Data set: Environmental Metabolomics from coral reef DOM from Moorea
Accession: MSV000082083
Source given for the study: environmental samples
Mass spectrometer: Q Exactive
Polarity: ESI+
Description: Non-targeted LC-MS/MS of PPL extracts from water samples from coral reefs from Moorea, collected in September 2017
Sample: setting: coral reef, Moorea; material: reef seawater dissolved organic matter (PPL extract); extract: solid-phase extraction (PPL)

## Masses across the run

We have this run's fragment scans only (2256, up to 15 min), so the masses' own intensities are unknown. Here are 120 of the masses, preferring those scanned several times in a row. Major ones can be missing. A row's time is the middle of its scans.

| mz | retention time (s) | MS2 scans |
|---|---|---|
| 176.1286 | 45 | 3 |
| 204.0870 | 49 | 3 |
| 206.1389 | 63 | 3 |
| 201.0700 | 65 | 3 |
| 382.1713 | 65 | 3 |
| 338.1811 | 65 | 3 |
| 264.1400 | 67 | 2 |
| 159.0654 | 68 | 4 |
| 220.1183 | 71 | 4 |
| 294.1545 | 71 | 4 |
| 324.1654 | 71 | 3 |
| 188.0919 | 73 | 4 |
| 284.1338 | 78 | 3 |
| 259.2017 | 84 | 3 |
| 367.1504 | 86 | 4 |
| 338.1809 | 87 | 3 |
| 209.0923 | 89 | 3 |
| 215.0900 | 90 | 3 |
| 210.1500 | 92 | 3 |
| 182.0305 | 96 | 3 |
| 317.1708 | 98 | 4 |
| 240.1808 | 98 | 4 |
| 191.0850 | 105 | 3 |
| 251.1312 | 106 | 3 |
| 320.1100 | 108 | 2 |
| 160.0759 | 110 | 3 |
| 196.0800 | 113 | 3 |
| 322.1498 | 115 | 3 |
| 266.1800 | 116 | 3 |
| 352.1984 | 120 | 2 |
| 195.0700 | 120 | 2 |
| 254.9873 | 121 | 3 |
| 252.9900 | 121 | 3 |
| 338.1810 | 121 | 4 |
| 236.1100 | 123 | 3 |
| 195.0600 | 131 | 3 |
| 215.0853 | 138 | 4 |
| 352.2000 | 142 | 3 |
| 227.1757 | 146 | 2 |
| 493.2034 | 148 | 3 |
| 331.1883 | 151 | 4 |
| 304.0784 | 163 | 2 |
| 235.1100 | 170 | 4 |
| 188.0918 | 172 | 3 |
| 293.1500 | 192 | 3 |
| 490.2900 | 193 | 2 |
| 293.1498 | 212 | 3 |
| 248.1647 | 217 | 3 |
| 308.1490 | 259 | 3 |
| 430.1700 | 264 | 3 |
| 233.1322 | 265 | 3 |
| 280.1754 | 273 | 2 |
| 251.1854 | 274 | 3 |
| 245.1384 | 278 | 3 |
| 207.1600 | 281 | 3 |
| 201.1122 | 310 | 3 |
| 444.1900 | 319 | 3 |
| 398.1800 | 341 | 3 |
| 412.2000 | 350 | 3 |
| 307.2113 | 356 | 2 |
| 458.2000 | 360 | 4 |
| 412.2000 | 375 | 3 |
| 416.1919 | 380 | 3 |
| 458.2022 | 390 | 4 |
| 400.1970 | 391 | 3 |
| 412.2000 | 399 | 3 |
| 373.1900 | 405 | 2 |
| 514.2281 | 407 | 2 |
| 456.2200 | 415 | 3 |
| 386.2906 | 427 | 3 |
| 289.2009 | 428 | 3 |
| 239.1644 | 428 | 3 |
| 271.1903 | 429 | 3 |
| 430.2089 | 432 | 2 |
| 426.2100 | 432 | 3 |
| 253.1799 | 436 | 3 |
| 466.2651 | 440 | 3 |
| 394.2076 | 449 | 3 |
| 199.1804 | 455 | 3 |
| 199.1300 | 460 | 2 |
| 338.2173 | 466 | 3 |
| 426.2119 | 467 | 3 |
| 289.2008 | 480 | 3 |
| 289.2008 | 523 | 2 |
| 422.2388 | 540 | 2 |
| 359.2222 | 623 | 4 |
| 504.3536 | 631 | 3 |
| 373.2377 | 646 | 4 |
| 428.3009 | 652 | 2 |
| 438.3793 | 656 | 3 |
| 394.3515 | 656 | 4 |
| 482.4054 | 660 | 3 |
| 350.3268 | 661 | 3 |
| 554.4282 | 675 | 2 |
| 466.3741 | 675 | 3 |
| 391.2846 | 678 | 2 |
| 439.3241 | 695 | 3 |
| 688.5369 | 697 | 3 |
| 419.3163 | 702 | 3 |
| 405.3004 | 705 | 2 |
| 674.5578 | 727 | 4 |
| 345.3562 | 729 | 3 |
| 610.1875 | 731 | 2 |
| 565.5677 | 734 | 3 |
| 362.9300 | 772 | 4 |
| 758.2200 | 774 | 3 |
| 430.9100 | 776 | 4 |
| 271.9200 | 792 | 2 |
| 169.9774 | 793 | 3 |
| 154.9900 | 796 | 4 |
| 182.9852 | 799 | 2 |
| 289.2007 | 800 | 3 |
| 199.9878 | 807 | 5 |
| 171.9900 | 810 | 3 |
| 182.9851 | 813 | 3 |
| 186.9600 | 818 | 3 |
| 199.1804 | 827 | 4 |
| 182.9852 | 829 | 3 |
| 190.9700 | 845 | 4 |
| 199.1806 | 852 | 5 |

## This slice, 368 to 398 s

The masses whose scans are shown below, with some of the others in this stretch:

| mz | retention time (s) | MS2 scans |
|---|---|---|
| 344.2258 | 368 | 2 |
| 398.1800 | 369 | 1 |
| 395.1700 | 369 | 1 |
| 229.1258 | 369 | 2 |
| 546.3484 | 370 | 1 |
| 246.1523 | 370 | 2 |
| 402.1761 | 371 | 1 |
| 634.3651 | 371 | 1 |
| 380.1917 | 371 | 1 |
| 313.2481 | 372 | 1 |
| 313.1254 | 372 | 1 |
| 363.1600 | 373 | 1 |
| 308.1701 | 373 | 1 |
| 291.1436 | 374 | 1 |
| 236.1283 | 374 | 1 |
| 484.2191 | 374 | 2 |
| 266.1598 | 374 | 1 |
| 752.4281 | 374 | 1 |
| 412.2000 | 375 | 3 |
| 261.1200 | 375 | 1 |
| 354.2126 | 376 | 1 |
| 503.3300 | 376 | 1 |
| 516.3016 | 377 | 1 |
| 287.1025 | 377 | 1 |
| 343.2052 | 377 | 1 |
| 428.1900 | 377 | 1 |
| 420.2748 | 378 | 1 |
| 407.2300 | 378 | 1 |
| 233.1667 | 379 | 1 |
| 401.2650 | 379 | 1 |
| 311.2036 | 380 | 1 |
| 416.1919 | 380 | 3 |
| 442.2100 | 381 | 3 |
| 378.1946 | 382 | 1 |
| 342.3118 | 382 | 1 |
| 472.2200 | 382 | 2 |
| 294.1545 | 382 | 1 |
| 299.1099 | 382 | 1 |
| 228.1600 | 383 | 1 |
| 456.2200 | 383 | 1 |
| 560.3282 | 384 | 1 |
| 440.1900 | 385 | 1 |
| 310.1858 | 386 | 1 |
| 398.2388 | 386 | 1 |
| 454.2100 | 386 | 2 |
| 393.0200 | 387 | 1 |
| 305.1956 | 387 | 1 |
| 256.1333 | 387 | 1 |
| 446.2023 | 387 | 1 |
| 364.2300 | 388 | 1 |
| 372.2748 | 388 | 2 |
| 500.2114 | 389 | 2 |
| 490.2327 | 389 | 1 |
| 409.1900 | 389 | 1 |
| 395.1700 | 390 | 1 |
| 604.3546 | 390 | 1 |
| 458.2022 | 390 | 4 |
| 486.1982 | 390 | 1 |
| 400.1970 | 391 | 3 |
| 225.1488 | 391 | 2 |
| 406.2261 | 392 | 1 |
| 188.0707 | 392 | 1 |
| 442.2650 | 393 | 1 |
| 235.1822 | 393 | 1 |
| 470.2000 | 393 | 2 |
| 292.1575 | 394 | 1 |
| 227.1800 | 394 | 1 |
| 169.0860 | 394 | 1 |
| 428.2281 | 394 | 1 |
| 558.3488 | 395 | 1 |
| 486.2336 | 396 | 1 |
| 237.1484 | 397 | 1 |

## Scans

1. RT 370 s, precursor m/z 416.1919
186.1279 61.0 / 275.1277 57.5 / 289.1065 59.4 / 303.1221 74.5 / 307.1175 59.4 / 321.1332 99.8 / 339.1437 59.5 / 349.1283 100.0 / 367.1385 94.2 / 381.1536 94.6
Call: Ion formula C19H30NO9+; adduct and structure open.
Peaks: 186.1279 C13H16N+ | 275.1277 C16H19O4+ | 289.1065 C16H17O5+ | 303.1221 C17H19O5+ | 307.1175 C16H19O6+ | 321.1332 C17H21O6+ | 339.1437 C17H23O7+ (loss of C2H7NO2) | 349.1283 C18H21O7+ | 367.1385 C18H23O8+ | 381.1536 C19H25O8+ (loss of H2O + NH3)

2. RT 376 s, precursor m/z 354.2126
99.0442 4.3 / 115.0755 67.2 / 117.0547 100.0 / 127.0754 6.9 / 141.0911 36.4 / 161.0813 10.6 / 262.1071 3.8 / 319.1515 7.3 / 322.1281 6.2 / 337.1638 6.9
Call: Ion C15H32NO8+, likely [M+NH4]+ of C15H28O8; structure open.
Peaks: 99.0442 C5H7O2+ | 115.0755 C6H11O2+ | 117.0547 C5H9O3+ | 127.0754 C7H11O2+ | 141.0911 C8H13O2+ | 161.0813 C7H13O4+

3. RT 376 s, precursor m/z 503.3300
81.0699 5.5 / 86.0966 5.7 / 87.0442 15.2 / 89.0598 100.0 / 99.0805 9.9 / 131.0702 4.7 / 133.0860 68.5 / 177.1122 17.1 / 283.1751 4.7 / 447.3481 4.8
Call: By mass alone: 133.0860 C6H13O3+, 99.0805 C6H11O+, 89.0598 C4H9O2+, 87.0442 C4H7O2+, 86.0966 C5H12N+, 81.0699 C6H9+. Often a marker: 133.0860 (polyethylene glycol unit), 89.0598 (polyethylene glycol unit); isomers are possible.

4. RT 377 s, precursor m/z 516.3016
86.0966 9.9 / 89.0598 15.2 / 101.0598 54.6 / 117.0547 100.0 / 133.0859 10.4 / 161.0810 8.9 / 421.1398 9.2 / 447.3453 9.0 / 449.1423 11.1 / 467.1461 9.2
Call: Best ion formula, uncertain: C22H46NO12+.
Peaks: 89.0598 C4H9O2+ | 101.0598 C5H9O2+ | 117.0547 C5H9O3+ | 133.0859 C6H13O3+ | 161.0810 C7H13O4+

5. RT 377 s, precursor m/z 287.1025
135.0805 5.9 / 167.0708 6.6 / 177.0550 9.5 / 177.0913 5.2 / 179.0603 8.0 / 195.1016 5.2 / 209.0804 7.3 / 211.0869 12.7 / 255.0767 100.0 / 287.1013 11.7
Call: Ion C15H15N2O4+, likely [M+H]+ of C15H14N2O4; structure open.
Peaks: 135.0805 C9H11O+ | 167.0708 C9H11O3+ | 177.0550 C10H9O3+ | 177.0913 C11H13O2+ | 179.0603 C12H7N2+ | 209.0804 C11H13O4+ (loss of C4H2N2) | 211.0869 C13H11N2O+ (loss of C2H4O3) | 255.0767 C14H11N2O3+ (loss of CH4O) | 287.1013 C15H15N2O4+ precursor
Structure candidates for C15H14N2O4 [M+H]+, most likely first: COC(OC)c1nc(C(=O)O)cc2c1[nH]c1ccccc12 (in silico), p=0.14 | other, p=0.86

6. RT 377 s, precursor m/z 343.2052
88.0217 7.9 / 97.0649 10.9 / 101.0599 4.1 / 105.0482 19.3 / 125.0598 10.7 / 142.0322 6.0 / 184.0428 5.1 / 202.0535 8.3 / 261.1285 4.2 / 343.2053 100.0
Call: Best ion formula, uncertain: C17H31N2O3S+.
Peaks: 88.0217 C3H6NS+ | 97.0649 C6H9O+ | 101.0599 C5H9O2+ | 105.0482 C3H9N2S+ | 125.0598 C7H9O2+ | 142.0322 C6H8NOS+ | 184.0428 C8H10NO2S+ | 202.0535 C8H12NO3S+ | 343.2053 C17H31N2O3S+ precursor

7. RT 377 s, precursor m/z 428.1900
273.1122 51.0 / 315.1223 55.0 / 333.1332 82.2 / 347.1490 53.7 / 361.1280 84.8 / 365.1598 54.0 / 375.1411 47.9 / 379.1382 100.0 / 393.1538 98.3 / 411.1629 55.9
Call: Ion C20H30NO9+, likely [M+NH4]+ of C20H26O9; structure open.
Peaks: 315.1223 C18H19O5+ | 333.1332 C18H21O6+ | 347.1490 C19H23O6+ | 361.1280 C19H21O7+ | 365.1598 C19H25O7+ (loss of CH5NO2) | 379.1382 C19H23O8+ | 393.1538 C20H25O8+ (loss of H2O + NH3)

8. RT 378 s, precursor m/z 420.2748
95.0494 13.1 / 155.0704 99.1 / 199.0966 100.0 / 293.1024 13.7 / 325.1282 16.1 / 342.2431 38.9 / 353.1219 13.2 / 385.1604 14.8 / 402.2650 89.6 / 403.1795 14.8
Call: Ion C24H38NO5+, likely [M+H]+ of C24H37NO5; structure open.
Peaks: 95.0494 C6H7O+ | 155.0704 C8H11O3+ | 199.0966 C10H15O4+ | 342.2431 C22H32NO2+ (loss of C2H6O3) | 402.2650 C24H36NO4+ (loss of H2O)

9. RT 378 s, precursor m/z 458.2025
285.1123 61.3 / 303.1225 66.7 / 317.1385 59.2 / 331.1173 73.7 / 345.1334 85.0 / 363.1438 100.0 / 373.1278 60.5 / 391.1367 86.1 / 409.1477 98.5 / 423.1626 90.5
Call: Ion formula C21H32NO10+; adduct and structure open.
Peaks: 317.1385 C18H21O5+ | 331.1173 C18H19O6+ | 345.1334 C19H21O6+ | 363.1438 C19H23O7+ | 373.1278 C20H21O7+

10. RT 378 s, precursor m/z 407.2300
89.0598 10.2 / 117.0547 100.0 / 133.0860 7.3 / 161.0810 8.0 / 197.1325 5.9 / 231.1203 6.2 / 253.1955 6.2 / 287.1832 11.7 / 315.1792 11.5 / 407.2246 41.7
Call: By mass alone: 161.0810 C7H13O4+, 133.0860 C6H13O3+, 117.0547 C5H9O3+, 89.0598 C4H9O2+.

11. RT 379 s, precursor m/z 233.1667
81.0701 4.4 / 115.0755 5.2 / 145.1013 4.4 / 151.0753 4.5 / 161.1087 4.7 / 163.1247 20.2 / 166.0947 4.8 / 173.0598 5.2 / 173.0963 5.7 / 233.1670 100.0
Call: By mass alone: 145.1013 C11H13+, 81.0701 C6H9+. Ranked ion formulas (unconfirmed): C12H26O2P+, score 0.22.

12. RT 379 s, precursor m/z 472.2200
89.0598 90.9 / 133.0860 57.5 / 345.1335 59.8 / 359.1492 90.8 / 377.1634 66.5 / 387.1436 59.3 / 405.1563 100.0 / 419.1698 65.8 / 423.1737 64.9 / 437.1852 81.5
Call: Ion formula C22H34NO10+; adduct and structure open.
Peaks: 89.0598 C4H9O2+ | 133.0860 C6H13O3+ | 345.1335 C19H21O6+ | 359.1492 C20H23O6+ | 387.1436 C21H23O7+ | 405.1563 C21H25O8+ | 419.1698 C22H27O8+ (loss of 2 H2O + NH3)

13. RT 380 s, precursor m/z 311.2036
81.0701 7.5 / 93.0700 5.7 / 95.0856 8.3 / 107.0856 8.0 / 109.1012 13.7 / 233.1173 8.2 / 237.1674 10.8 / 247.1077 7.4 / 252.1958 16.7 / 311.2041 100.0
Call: By mass alone: 109.1012 C8H13+, 107.0856 C8H11+, 95.0856 C7H11+, 93.0700 C7H9+, 81.0701 C6H9+.

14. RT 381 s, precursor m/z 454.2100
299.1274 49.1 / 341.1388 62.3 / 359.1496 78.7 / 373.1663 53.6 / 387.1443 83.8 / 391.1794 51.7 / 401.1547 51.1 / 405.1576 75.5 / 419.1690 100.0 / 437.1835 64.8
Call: Ion C22H32NO9+, likely [M+NH4]+ of C22H28O9; structure open.
Peaks: 341.1388 C20H21O5+ | 359.1496 C20H23O6+ | 373.1663 C21H25O6+ | 387.1443 C21H23O7+ | 419.1690 C22H27O8+ (loss of H2O + NH3)

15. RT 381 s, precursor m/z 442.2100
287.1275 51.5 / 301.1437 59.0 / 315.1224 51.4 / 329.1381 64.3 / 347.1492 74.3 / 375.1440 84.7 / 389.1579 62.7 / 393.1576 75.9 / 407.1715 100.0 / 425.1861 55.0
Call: Ion C21H32NO9+, likely [M+NH4]+ of C21H28O9; structure open.
Peaks: 301.1437 C18H21O4+ | 315.1224 C18H19O5+ | 329.1381 C19H21O5+ | 347.1492 C19H23O6+ | 375.1440 C20H23O7+ | 407.1715 C21H27O8+ (loss of H2O + NH3)

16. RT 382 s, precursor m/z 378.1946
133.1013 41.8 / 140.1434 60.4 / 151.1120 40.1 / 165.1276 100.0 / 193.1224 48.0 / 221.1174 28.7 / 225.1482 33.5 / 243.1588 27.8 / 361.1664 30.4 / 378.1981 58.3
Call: Ion C17H32NO6S+, likely [M+H]+ of C17H31NO6S; structure open.
Peaks: 133.1013 C10H13+ | 140.1434 C9H18N+ | 151.1120 C10H15O+ | 165.1276 C11H17O+ | 193.1224 C12H17O2+ | 225.1482 C13H21O3+ | 243.1588 C13H23O4+ | 378.1981 C17H32NO6S+ precursor

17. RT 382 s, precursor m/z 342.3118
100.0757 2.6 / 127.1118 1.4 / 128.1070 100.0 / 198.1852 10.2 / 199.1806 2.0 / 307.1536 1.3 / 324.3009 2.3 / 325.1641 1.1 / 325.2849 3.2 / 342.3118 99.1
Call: Best ion formula, uncertain: C19H40N3O2+.
Peaks: 128.1070 C7H14NO+ | 198.1852 C12H24NO+ | 342.3118 C19H40N3O2+ precursor

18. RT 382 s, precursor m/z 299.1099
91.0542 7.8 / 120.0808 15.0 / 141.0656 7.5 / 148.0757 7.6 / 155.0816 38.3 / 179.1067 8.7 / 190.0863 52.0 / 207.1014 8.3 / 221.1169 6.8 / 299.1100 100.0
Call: By mass alone: 155.0816 C7H11N2O2+, 141.0656 C6H9N2O2+, 120.0808 C8H10N+, 91.0542 C7H7+. Often a marker: 120.0808 (phenylalanine immonium); isomers are possible.

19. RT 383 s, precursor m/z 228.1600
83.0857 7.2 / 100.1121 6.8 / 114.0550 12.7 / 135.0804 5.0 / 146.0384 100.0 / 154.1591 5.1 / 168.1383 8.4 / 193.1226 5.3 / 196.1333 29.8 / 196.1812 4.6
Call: Ion C12H22NO3+, likely [M+H]+ of C12H21NO3; structure open.

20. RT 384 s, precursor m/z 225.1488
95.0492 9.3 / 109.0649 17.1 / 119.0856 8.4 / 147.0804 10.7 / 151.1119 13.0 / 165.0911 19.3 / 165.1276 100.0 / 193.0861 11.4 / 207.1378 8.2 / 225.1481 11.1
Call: Ion formula C13H21O3+; adduct and structure open.
Peaks: 95.0492 C6H7O+ | 109.0649 C7H9O+ | 119.0856 C9H11+ | 147.0804 C10H11O+ | 151.1119 C10H15O+ (loss of C3H6O2) | 165.0911 C10H13O2+ (loss of C3H8O) | 165.1276 C11H17O+ (loss of C2H4O2) | 207.1378 C13H19O2+ (loss of H2O) | 225.1481 C13H21O3+ precursor

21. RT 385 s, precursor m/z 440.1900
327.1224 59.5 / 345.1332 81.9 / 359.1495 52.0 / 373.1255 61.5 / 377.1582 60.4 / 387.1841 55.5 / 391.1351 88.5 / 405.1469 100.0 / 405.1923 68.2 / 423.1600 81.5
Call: Ion C21H30NO9+, likely [M+NH4]+ of C21H26O9; structure open.
Peaks: 327.1224 C19H19O5+ | 345.1332 C19H21O6+ | 359.1495 C20H23O6+ | 377.1582 C20H25O7+ (loss of CH5NO2)

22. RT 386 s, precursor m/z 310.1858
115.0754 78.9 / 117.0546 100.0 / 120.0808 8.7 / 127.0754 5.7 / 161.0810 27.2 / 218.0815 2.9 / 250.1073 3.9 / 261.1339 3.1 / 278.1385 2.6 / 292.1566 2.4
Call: Ion C13H28NO7+, likely [M+NH4]+ of C13H24O7; structure open.
Peaks: 115.0754 C6H11O2+ | 117.0546 C5H9O3+ | 127.0754 C7H11O2+ | 161.0810 C7H13O4+

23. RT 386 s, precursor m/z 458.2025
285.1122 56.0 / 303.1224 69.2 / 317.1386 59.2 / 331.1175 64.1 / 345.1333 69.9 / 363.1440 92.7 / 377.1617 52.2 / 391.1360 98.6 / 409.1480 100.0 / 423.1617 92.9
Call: Ion C21H32NO10+, likely [M+NH4]+ of C21H28O10; structure open.
Peaks: 317.1386 C18H21O5+ | 331.1175 C18H19O6+ | 345.1333 C19H21O6+ | 363.1440 C19H23O7+ | 409.1480 C20H25O9+

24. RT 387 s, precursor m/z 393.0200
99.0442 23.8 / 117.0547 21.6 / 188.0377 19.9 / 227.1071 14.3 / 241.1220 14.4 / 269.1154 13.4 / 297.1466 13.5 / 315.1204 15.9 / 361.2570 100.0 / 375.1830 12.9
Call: By mass alone: 117.0547 C5H9O3+, 99.0442 C5H7O2+.

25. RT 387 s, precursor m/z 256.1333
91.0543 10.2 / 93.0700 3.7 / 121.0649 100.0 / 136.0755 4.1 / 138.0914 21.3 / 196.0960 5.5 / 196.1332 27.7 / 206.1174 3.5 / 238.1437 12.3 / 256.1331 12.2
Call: Tentatively N-[2-(4-hydroxyphenyl)ethyl]-2-phenylacetamide, O=C(Cc1ccccc1)NCCc1ccc(O)cc1 (C16H17NO2, [M+H]+).
Peaks: 91.0543 C7H7+ | 121.0649 C8H9O+ | 136.0755 C8H10NO+ | 138.0914 C8H12NO+ | 256.1331 C16H18NO2+ precursor
Structure candidates for C16H17NO2 [M+H]+, most likely first: N-[2-(4-hydroxyphenyl)ethyl]-2-phenylacetamide, O=C(Cc1ccccc1)NCCc1ccc(O)cc1, p=0.64 | other, p=0.36

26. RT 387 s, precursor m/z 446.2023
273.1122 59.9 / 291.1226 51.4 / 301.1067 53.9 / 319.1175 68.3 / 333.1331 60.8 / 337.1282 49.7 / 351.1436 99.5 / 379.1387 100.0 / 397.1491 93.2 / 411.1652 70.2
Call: Ion formula C20H32NO10+; adduct and structure open.
Peaks: 301.1067 C17H17O5+ | 319.1175 C17H19O6+ | 333.1331 C18H21O6+ | 337.1282 C17H21O7+ | 351.1436 C18H23O7+ | 379.1387 C19H23O8+ | 397.1491 C19H25O9+ | 411.1652 C20H27O9+ (loss of H2O + NH3)

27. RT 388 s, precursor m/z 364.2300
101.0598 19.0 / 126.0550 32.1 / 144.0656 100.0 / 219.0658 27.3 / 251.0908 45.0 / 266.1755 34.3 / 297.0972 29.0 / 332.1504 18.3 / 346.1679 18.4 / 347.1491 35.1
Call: By mass alone: 144.0656 C6H10NO3+, 126.0550 C6H8NO2+, 101.0598 C5H9O2+.

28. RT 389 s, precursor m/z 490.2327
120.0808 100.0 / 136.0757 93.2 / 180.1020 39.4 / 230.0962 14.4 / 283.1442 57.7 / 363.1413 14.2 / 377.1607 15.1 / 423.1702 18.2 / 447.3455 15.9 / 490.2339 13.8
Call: By mass alone: 136.0757 C8H10NO+, 120.0808 C8H10N+. Often a marker: 136.0757 (tyrosine immonium), 120.0808 (phenylalanine immonium); isomers are possible.

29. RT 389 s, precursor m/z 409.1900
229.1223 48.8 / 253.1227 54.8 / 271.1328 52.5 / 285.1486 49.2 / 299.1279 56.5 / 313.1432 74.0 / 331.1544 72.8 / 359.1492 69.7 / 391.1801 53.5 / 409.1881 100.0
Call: Reads as calcium adduct ion (CaC17H36NO5Cl+).

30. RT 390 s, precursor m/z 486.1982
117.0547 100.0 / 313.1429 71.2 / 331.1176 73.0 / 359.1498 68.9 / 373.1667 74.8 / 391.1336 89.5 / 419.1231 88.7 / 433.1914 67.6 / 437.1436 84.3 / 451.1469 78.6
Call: Best ion formula, uncertain: C22H32NO11+.

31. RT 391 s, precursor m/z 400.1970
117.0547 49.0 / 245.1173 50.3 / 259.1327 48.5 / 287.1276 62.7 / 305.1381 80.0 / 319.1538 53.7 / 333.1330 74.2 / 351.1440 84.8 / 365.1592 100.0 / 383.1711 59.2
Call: Ion C19H30NO8+, likely [M+NH4]+ of C19H26O8; structure open.
Peaks: 117.0547 C5H9O3+ | 259.1327 C16H19O3+ | 287.1276 C17H19O4+ | 305.1381 C17H21O5+ | 319.1538 C18H23O5+ | 333.1330 C18H21O6+ | 351.1440 C18H23O7+ | 365.1592 C19H25O7+ (loss of H2O + NH3) | 383.1711 C19H27O8+ (loss of NH3)

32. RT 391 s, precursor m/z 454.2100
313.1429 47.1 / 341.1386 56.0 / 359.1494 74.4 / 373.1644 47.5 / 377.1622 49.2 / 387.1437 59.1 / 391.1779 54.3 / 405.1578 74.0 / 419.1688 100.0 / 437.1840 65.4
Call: Ion C22H32NO9+, likely [M+NH4]+ of C22H28O9; structure open.
Peaks: 313.1429 C19H21O4+ | 341.1386 C20H21O5+ | 359.1494 C20H23O6+ | 373.1644 C21H25O6+ | 387.1437 C21H23O7+ | 419.1688 C22H27O8+ (loss of H2O + NH3)

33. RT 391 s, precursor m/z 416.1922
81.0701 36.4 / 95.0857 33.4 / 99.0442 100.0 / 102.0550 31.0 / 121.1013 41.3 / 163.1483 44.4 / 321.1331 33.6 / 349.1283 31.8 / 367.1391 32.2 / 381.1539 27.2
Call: Best ion formula, uncertain: C19H30NO9+.
Peaks: 81.0701 C6H9+ | 95.0857 C7H11+ | 99.0442 C5H7O2+ | 121.1013 C9H13+ | 163.1483 C12H19+ | 321.1331 C17H21O6+ | 349.1283 C18H21O7+ | 367.1391 C18H23O8+ | 381.1539 C19H25O8+ (loss of H2O + NH3)

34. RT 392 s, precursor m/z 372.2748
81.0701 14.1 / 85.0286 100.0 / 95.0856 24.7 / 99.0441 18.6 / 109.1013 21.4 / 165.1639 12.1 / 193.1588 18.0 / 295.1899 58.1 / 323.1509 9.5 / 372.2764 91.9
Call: Ion formula C20H38NO5+; adduct and structure open.
Peaks: 81.0701 C6H9+ | 85.0286 C4H5O2+ | 95.0856 C7H11+ | 99.0441 C5H7O2+ | 109.1013 C8H13+ | 165.1639 C12H21+ | 193.1588 C13H21O+ | 295.1899 C17H27O4+ | 372.2764 C20H38NO5+ precursor

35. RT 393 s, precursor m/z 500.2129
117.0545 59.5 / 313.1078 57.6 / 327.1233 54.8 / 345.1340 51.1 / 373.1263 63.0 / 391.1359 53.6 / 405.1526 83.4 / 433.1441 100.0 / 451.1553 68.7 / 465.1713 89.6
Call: Ion formula C23H34NO11+; adduct and structure open. This scan alone may not settle the call.

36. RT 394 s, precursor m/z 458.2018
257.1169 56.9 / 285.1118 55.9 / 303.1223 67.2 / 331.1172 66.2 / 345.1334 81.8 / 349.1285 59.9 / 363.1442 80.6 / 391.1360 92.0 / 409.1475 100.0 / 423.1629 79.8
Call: Ion C21H32NO10+, likely [M+NH4]+ of C21H28O10; structure open.
Peaks: 331.1172 C18H19O6+ | 345.1334 C19H21O6+ | 349.1285 C18H21O7+ | 363.1442 C19H23O7+

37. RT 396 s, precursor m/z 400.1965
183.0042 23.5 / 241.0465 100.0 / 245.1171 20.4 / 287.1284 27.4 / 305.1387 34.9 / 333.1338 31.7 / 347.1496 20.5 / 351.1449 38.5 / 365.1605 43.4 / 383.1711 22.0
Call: Ion C19H30NO8+, likely [M+NH4]+ of C19H26O8; structure open.
Peaks: 287.1284 C17H19O4+ | 305.1387 C17H21O5+ | 333.1338 C18H21O6+ | 347.1496 C19H23O6+ (loss of 2 H2O + NH3) | 351.1449 C18H23O7+ | 365.1605 C19H25O7+ (loss of H2O + NH3) | 383.1711 C19H27O8+ (loss of NH3)

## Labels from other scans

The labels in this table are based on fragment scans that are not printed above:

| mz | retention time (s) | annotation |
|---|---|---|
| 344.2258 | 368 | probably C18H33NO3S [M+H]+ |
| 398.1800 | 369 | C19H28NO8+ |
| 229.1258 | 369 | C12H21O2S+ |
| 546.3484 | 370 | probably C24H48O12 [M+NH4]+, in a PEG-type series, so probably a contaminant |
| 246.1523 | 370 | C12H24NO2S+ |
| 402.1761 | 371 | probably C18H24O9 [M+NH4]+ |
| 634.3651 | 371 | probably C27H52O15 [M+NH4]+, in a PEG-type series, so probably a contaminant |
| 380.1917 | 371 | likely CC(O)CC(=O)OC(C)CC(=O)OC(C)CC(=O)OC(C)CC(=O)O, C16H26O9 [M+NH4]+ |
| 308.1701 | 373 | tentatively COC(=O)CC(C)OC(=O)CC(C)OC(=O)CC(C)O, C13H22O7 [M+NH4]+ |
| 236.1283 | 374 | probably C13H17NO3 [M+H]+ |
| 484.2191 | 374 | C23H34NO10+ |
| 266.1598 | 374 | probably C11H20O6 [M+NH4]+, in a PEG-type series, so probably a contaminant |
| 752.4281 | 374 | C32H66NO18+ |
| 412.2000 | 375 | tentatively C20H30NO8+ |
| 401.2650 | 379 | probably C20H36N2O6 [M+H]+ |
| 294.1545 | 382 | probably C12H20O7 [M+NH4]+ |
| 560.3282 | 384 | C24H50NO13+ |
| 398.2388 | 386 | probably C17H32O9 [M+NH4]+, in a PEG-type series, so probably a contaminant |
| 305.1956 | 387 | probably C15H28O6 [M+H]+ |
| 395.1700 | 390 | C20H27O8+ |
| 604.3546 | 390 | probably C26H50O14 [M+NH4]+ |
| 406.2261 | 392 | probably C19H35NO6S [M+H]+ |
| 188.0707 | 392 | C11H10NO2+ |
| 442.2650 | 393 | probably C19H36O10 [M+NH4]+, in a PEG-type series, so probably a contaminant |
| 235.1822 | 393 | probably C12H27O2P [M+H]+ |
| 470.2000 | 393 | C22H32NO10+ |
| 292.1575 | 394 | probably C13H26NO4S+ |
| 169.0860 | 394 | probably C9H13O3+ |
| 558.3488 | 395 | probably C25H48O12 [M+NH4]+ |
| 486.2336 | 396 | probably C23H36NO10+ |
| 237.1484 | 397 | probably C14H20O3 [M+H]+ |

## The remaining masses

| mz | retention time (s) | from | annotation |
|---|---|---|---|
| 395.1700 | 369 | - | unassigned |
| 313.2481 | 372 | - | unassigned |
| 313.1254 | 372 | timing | probably [M+Na]+ of the molecule that gives 308.1701 (tentatively COC(=O)CC(C)OC(=O)CC(C)OC(=O)CC(C)O) |
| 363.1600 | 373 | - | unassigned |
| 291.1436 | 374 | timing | probably [M+H]+ of the molecule that gives 308.1701 (tentatively COC(=O)CC(C)OC(=O)CC(C)OC(=O)CC(C)O) |
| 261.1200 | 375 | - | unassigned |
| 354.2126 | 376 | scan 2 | probably C15H28O8 [M+NH4]+, in a PEG-type series, so probably a contaminant |
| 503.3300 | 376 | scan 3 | unassigned |
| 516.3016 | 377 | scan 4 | tentatively C22H46NO12+ |
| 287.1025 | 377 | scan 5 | probably C15H14N2O4 [M+H]+ |
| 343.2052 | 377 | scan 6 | tentatively C17H31N2O3S+ |
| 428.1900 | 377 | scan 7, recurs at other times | probably C20H26O9 [M+NH4]+ (perhaps background, or a peak's tail) |
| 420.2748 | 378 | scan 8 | probably C24H37NO5 [M+H]+ |
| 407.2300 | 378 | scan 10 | unassigned |
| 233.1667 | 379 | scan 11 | unassigned |
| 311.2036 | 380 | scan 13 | unassigned |
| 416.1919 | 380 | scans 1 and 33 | C19H30NO9+ |
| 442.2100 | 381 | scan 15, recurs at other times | probably C21H28O9 [M+NH4]+ (perhaps background, or a peak's tail) |
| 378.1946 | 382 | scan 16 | probably C17H31NO6S [M+H]+ |
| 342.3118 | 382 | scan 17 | tentatively C19H40N3O2+ |
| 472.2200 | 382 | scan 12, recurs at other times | C22H34NO10+ (perhaps background, or a peak's tail) |
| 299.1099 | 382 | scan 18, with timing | probably [M+Na]+ of the molecule that gives 294.1545 (C12H20O7) |
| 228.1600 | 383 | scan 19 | probably C12H21NO3 [M+H]+ |
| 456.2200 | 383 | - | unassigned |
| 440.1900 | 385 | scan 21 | probably C21H26O9 [M+NH4]+ |
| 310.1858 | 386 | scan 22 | probably C13H24O7 [M+NH4]+, in a PEG-type series, so probably a contaminant |
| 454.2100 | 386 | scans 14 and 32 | probably C22H28O9 [M+NH4]+ |
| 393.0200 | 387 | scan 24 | unassigned |
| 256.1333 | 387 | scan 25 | tentatively N-[2-(4-hydroxyphenyl)ethyl]-2-phenylacetamide, C16H17NO2 [M+H]+ |
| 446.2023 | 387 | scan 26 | C20H32NO10+ |
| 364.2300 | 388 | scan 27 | unassigned |
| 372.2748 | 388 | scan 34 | C20H38NO5+ |
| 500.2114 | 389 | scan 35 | probably C23H34NO11+ |
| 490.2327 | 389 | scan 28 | unassigned |
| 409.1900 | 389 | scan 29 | probably a calcium adduct ion |
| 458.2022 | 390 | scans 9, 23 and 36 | probably C21H28O10 [M+NH4]+ |
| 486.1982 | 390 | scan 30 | tentatively C22H32NO11+ |
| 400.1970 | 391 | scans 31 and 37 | probably C19H26O8 [M+NH4]+ |
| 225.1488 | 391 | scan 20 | C13H21O3+ |
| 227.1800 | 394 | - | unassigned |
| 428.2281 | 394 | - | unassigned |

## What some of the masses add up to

- At 373 s, 3 masses probably come from one molecule, tentatively COC(=O)CC(C)OC(=O)CC(C)OC(=O)CC(C)O (C13H22O7): 308.1701 [M+NH4]+, 291.1436 [M+H]+ and 313.1254 [M+Na]+.
- At 382 s, 2 masses probably come from one molecule, C12H20O7: 294.1545 [M+NH4]+ and 299.1099 [M+Na]+.